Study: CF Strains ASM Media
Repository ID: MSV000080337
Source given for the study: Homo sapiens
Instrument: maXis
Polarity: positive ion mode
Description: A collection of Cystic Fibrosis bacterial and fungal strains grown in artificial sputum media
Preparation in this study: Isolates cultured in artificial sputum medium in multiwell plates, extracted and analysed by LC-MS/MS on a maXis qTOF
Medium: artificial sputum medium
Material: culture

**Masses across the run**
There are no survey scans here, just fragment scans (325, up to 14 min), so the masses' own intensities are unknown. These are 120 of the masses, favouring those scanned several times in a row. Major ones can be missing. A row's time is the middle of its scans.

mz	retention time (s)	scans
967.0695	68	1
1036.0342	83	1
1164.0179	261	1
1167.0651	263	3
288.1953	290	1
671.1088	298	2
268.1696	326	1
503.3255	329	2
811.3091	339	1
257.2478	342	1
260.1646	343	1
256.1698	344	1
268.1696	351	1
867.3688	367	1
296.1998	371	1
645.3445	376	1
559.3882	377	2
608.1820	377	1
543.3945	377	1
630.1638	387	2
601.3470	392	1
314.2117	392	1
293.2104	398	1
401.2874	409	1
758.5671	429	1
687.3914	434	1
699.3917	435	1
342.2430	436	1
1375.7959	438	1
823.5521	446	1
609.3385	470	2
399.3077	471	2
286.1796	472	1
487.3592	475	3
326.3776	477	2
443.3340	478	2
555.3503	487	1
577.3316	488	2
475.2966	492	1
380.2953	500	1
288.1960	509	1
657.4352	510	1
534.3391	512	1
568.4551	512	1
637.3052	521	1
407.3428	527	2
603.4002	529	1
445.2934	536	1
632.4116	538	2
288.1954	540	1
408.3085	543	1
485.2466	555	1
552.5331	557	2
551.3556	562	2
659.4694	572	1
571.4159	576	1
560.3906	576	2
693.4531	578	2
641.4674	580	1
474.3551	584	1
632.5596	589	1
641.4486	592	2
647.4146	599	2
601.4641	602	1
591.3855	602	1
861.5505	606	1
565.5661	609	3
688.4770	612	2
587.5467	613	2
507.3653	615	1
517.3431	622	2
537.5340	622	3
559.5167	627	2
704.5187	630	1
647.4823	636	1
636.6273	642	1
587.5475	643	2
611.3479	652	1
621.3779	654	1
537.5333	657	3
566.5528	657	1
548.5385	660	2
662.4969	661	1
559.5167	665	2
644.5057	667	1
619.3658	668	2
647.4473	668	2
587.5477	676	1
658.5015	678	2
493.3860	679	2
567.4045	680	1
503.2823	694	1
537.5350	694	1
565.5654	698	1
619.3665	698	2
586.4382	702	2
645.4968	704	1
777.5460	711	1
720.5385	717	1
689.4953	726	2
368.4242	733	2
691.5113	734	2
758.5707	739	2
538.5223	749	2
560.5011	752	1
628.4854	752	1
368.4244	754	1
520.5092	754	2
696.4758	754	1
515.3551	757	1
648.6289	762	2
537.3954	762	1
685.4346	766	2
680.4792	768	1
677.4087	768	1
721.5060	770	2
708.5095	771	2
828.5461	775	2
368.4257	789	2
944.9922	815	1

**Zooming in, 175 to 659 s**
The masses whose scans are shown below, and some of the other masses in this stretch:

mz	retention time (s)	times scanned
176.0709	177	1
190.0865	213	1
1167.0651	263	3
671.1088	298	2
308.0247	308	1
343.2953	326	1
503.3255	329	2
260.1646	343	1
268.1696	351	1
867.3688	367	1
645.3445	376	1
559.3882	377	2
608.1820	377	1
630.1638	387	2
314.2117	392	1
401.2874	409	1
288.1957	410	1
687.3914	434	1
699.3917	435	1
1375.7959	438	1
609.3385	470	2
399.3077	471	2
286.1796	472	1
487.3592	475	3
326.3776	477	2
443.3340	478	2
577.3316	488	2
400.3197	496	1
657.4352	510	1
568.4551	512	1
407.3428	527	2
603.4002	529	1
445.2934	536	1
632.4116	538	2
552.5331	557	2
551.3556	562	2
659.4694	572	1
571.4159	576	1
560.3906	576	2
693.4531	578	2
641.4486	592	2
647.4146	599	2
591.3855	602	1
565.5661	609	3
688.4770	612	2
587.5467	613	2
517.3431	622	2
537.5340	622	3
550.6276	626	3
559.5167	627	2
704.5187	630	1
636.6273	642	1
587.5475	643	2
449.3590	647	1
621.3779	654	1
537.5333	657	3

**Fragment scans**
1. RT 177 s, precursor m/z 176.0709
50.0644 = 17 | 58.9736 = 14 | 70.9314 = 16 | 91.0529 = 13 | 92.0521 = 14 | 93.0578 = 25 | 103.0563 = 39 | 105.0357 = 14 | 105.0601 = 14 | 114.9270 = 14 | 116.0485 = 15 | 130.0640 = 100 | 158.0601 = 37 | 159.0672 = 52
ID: Likely formula C10H9NO2 ([M+H]+, ion C10H10NO2+). Estimated probability 1.00. Likely class: Quinolines and derivatives.
Peak formulas, by exact mass:
  91.0529 = C7H7+ loss of C3H3NO2
  116.0485 = C8H6N+ loss of C2H4O2
  130.0640 = C9H8N+ loss of CH2O2
  158.0601 = C10H8NO+ loss of H2O

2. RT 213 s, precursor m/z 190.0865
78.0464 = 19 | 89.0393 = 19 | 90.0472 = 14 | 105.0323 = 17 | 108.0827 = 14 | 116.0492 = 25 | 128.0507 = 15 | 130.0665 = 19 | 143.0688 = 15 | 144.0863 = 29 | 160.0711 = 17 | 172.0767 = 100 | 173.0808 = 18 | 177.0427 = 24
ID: Likely formula C11H11NO2 ([M+H]+, ion C11H12NO2+). Some main peaks are unassigned, so the spectrum may be mixed.

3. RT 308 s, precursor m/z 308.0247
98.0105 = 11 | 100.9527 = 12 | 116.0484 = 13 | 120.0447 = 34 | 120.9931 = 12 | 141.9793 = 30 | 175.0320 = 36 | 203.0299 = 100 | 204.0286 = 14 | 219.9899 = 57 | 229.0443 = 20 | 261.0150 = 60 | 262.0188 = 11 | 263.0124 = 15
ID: Formula: undetermined. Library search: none.

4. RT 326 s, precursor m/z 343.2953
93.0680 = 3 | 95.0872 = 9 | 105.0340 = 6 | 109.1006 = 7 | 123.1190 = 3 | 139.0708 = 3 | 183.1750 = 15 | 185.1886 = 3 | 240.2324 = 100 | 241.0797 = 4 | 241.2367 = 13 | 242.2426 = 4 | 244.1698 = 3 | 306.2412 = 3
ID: Ion formula C19H39N2O3+; adduct and structure open. Estimated probability 1.00. Likely class: Carboxylic acids and derivatives.
Peak formulas, by exact mass:
  105.0340 = C7H5O+
  109.1006 = C8H13+
  183.1750 = C12H23O+
  240.2324 = C15H30NO+

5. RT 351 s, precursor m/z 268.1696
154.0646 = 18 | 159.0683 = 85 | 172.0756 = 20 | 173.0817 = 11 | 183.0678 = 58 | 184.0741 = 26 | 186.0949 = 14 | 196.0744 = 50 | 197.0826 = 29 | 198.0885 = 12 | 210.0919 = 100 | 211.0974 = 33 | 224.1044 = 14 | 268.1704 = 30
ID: Likely formula C18H21NO ([M+H]+, ion C18H22NO+). Estimated probability 0.84. Likely class: Quinolines and derivatives.
Possible structures for C18H21NO [M+H]+ (probability):
  CCCCCC=CC=Cc1cc(=O)c2ccccc2[nH]1 (in silico) (0.11)
  CCCCC=C1CC1c1[nH]c2ccccc2c(=O)c1C (0.05)
  not listed (0.84)
Peak formulas, by exact mass:
  154.0646 = C11H8N+
  172.0756 = C11H10NO+ loss of C7H12
  196.0744 = C13H10NO+ loss of C5H12
  210.0919 = C14H12NO+ loss of C4H10
  268.1704 = C18H22NO+ precursor

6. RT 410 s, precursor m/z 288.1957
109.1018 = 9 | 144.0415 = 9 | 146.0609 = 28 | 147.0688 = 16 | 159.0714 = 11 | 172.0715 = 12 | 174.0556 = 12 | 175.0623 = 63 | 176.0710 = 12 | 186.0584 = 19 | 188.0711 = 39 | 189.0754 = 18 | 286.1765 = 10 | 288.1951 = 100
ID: Ion formula C18H26NO2+; adduct and structure open. Estimated probability 0.98. Likely class: Quinolines and derivatives.
Peak formulas, by exact mass:
  109.1018 = C8H13+
  146.0609 = C9H8NO+
  174.0556 = C10H8NO2+
  176.0710 = C10H10NO2+
  188.0711 = C11H10NO2+
  288.1951 = C18H26NO2+ precursor

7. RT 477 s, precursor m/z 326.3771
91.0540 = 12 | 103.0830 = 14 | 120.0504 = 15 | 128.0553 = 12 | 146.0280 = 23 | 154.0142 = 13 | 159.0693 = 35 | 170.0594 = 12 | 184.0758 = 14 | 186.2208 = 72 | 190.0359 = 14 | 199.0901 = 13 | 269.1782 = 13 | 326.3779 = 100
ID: [M]+ of C22H48N; a weak lead is Didecyl-dimethylammonium, CCCCCCCCCC[N+](C)(C)CCCCCCCCCC or something close to it. Some main peaks are unassigned, so the spectrum may be mixed.

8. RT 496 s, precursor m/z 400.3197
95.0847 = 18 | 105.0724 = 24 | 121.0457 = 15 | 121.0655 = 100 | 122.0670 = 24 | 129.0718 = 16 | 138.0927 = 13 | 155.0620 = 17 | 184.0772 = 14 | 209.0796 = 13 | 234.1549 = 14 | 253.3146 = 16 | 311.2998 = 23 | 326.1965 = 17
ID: By mass alone: 138.0927 C8H12NO+. Formula: undetermined. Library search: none.

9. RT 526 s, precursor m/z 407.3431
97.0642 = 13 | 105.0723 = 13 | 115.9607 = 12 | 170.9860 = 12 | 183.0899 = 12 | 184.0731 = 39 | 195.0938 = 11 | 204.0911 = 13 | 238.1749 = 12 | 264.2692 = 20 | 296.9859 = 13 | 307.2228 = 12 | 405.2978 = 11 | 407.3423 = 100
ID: Formula: undetermined. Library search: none.

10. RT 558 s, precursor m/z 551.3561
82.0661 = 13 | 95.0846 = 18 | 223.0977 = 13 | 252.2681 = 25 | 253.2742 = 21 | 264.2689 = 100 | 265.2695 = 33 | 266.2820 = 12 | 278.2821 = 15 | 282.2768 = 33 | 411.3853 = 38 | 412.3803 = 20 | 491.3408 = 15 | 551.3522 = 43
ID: Tentative composition C29H52NaO8+. A better scan would help confirm this. Some main peaks are unassigned, so the spectrum may be mixed.

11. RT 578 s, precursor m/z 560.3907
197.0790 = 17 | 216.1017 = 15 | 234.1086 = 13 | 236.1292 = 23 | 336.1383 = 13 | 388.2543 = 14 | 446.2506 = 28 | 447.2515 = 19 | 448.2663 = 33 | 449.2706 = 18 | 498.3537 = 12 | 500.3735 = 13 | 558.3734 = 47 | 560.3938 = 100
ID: Likely formula C31H55NO6 ([M+Na]+, ion C31H55NNaO6+). A better scan would help confirm this. Estimated probability 0.75.
Peak formulas, by exact mass:
  197.0790 = C8H14NaO4+
  216.1017 = C13H14NO2+
  234.1086 = C11H17NNaO3+
  236.1292 = C13H18NO3+
  446.2506 = C23H37NNaO6+
  448.2663 = C23H39NNaO6+
  560.3938 = C31H55NNaO6+ precursor

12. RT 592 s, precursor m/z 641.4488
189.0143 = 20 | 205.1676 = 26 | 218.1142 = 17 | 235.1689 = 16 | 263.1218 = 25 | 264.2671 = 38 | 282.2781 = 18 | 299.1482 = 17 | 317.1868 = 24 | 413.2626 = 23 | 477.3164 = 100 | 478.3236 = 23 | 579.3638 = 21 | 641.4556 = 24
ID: Formula: undetermined. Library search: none.

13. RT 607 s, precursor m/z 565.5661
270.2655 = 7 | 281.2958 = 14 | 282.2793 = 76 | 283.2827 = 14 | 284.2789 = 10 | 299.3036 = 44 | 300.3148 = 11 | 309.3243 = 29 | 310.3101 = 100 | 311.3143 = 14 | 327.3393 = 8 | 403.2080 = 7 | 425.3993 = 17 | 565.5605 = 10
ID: [M+H]+ of C36H72N2O2; a weak lead is N-[2-(hexadecanoylamino)ethyl]octadecanamide, CCCCCCCCCCCCCCCCCC(=O)NCCNC(=O)CCCCCCCCCCCCCCC or something close to it. Estimated probability 0.70.
Peak formulas, by exact mass:
  281.2958 = C18H37N2+
  282.2793 = C18H36NO+
  299.3036 = C18H39N2O+
  309.3243 = C20H41N2+
  310.3101 = C20H40NO+
  327.3393 = C20H43N2O+
  565.5605 = C36H73N2O2+ precursor

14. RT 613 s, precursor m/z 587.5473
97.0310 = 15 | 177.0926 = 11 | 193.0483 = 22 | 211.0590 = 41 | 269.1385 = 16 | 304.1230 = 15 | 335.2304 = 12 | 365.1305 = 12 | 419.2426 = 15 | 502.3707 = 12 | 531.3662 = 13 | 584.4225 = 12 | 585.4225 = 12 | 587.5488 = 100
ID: Comes out with scan 13, and the two masses fit one molecule, C36H72N2O2, as [M+H]+ there and [M+Na]+ here. So this ion is probably C36H72N2NaO2+.

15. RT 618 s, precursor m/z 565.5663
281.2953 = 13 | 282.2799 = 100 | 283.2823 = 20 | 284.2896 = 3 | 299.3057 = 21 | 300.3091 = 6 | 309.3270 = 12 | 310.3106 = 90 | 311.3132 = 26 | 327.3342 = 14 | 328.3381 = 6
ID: [M+H]+ of C36H72N2O2; probably N-[2-(hexadecanoylamino)ethyl]octadecanamide, CCCCCCCCCCCCCCCCCC(=O)NCCNC(=O)CCCCCCCCCCCCCCC or a near isomer. Estimated probability 0.72.
Peak formulas, by exact mass:
  281.2953 = C18H37N2+
  282.2799 = C18H36NO+
  299.3057 = C18H39N2O+
  309.3270 = C20H41N2+
  310.3106 = C20H40NO+

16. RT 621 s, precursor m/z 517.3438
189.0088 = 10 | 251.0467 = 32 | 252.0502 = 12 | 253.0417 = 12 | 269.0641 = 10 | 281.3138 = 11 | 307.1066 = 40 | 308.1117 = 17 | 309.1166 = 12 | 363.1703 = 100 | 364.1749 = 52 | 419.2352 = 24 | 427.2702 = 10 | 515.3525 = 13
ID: Ion formula C31H50O4P+; adduct and structure open. A better scan would help confirm this.

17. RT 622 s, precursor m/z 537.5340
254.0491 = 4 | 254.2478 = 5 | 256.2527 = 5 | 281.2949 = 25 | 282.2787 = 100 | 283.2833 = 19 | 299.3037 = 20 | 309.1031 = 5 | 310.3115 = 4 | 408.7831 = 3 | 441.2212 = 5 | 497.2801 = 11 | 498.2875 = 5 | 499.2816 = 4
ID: [M+H]+ of C34H68N2O2; a weak lead is N-[2-(hexadecanoylamino)ethyl]hexadecanamide, CCCCCCCCCCCCCCCC(=O)NCCNC(=O)CCCCCCCCCCCCCCC or something close to it. Estimated probability 0.62. Likely class: Fatty Acyls.
Peak formulas, by exact mass:
  254.2478 = C16H32NO+
  281.2949 = C18H37N2+
  282.2787 = C18H36NO+
  299.3037 = C18H39N2O+

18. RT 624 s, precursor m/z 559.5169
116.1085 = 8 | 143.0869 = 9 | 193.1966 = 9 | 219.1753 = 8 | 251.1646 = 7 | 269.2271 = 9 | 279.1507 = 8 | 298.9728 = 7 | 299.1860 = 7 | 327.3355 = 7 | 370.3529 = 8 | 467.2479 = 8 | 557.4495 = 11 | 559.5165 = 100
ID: Tentative composition C34H68N2NaO2+. Another ion of the same compound would help confirm this.

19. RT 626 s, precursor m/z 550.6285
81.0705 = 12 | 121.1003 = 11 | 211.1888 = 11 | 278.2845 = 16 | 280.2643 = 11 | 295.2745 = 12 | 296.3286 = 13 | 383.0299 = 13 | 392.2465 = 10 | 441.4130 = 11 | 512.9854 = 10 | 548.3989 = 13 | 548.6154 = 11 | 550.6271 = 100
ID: Tentative composition C38H80N+.

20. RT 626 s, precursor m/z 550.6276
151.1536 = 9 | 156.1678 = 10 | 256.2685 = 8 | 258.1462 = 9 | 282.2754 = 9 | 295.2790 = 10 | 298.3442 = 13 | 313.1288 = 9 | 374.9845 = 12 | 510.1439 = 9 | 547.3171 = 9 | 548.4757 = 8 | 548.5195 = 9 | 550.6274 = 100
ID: Tentative composition C38H80N+.

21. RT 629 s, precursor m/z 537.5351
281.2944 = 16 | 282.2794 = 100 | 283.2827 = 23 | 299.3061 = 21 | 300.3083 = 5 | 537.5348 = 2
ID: [M+H]+ of C34H68N2O2; a weak lead is N-[2-(hexadecanoylamino)ethyl]hexadecanamide, CCCCCCCCCCCCCCCC(=O)NCCNC(=O)CCCCCCCCCCCCCCC or something close to it. Estimated probability 0.68. Likely class: Fatty Acyls.
Peak formulas, by exact mass:
  281.2944 = C18H37N2+
  282.2794 = C18H36NO+
  299.3061 = C18H39N2O+
  537.5348 = C34H69N2O2+ precursor

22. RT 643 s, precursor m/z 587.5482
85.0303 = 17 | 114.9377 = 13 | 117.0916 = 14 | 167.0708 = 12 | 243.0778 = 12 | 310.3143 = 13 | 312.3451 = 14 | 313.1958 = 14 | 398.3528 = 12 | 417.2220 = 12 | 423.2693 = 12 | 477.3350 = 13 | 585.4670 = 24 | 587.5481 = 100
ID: Ion formula C36H72N2NaO2+; adduct and structure open. Another ion of the same compound would help confirm this.

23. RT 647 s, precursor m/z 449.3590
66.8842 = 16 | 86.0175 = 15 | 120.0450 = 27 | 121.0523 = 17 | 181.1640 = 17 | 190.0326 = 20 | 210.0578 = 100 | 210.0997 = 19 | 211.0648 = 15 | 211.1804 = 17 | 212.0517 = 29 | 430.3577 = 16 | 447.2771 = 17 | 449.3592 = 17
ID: Formula: undetermined. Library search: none.

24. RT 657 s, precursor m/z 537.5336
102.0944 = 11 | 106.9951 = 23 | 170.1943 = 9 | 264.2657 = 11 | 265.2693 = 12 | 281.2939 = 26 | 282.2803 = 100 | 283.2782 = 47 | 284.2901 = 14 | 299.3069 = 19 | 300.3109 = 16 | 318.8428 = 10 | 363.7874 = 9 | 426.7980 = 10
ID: Likely formula C34H68N2O2 ([M+H]+, ion C34H69N2O2+). A better scan would help confirm this. Estimated probability 0.78.
Possible structures for C34H68N2O2 [M+H]+ (probability):
  N-[2-(hexadecanoylamino)ethyl]hexadecanamide, CCCCCCCCCCCCCCCC(=O)NCCNC(=O)CCCCCCCCCCCCCCC (0.27)
  2-hexyl-N-[2-(2-hexyldecanoylamino)ethyl]decanamide, CCCCCCCCC(CCCCCC)C(=O)NCCNC(=O)C(CCCCCC)CCCCCCCC (0.03)
  not listed (0.70)
Peak formulas, by exact mass:
  281.2939 = C18H37N2+
  282.2803 = C18H36NO+
  299.3069 = C18H39N2O+

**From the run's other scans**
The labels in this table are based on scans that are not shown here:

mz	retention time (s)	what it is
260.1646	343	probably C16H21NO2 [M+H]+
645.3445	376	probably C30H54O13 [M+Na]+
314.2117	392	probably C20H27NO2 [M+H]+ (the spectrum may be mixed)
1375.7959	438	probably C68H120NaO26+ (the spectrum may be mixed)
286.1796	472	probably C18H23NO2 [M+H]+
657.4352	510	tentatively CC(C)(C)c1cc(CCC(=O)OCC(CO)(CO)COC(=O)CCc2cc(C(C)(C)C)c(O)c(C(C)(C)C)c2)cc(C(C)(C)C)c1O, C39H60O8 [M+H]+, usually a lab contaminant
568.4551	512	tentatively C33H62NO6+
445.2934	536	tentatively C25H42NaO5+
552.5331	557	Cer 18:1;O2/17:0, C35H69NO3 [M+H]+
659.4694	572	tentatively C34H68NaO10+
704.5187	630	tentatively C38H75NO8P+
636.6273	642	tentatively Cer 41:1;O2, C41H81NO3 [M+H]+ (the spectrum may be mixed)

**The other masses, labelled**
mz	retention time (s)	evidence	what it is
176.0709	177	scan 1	probably C10H9NO2 [M+H]+
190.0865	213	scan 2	probably C11H11NO2 [M+H]+ (the spectrum may be mixed)
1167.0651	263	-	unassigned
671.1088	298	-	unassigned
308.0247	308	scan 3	unassigned
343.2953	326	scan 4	C19H39N2O3+
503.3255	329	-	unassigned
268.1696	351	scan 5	probably C18H21NO [M+H]+
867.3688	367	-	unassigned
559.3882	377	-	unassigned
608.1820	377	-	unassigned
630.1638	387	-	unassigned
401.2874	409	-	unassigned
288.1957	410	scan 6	C18H26NO2+
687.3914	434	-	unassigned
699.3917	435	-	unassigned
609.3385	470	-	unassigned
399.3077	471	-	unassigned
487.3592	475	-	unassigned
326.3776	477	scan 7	tentatively Didecyl-dimethylammonium or an isomer, C22H48N [M]+ (the spectrum may be mixed), usually a lab contaminant
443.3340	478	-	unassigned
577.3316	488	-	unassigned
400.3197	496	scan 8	unassigned
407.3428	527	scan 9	unassigned
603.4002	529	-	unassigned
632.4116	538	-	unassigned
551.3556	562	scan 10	tentatively C29H52NaO8+ (the spectrum may be mixed)
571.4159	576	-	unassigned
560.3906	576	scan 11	probably C31H55NO6 [M+Na]+
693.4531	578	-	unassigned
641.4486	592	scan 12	unassigned
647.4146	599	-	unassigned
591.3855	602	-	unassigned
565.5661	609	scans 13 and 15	likely N-[2-(hexadecanoylamino)ethyl]octadecanamide or an isomer, C36H72N2O2 [M+H]+, usually a lab contaminant
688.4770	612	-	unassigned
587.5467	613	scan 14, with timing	probably [M+Na]+ of the molecule that gives 565.5661 (likely N-[2-(hexadecanoylamino)ethyl]octadecanamide or an isomer), usually a lab contaminant
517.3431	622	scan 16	probably C31H50O4P+
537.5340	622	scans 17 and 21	tentatively N-[2-(hexadecanoylamino)ethyl]hexadecanamide or an isomer, C34H68N2O2 [M+H]+, usually a lab contaminant
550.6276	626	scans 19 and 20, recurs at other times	tentatively C38H80N+ (perhaps background, or a peak's tail)
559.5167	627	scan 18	tentatively C34H68N2NaO2+
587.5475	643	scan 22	probably C36H72N2NaO2+
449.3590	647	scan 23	unassigned
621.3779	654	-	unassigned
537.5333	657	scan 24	probably C34H68N2O2 [M+H]+

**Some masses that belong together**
- At 609 s, 2 masses probably come from one molecule, likely N-[2-(hexadecanoylamino)ethyl]octadecanamide or an isomer (C36H72N2O2), usually a lab contaminant: 565.5661 [M+H]+ and 587.5467 [M+Na]+.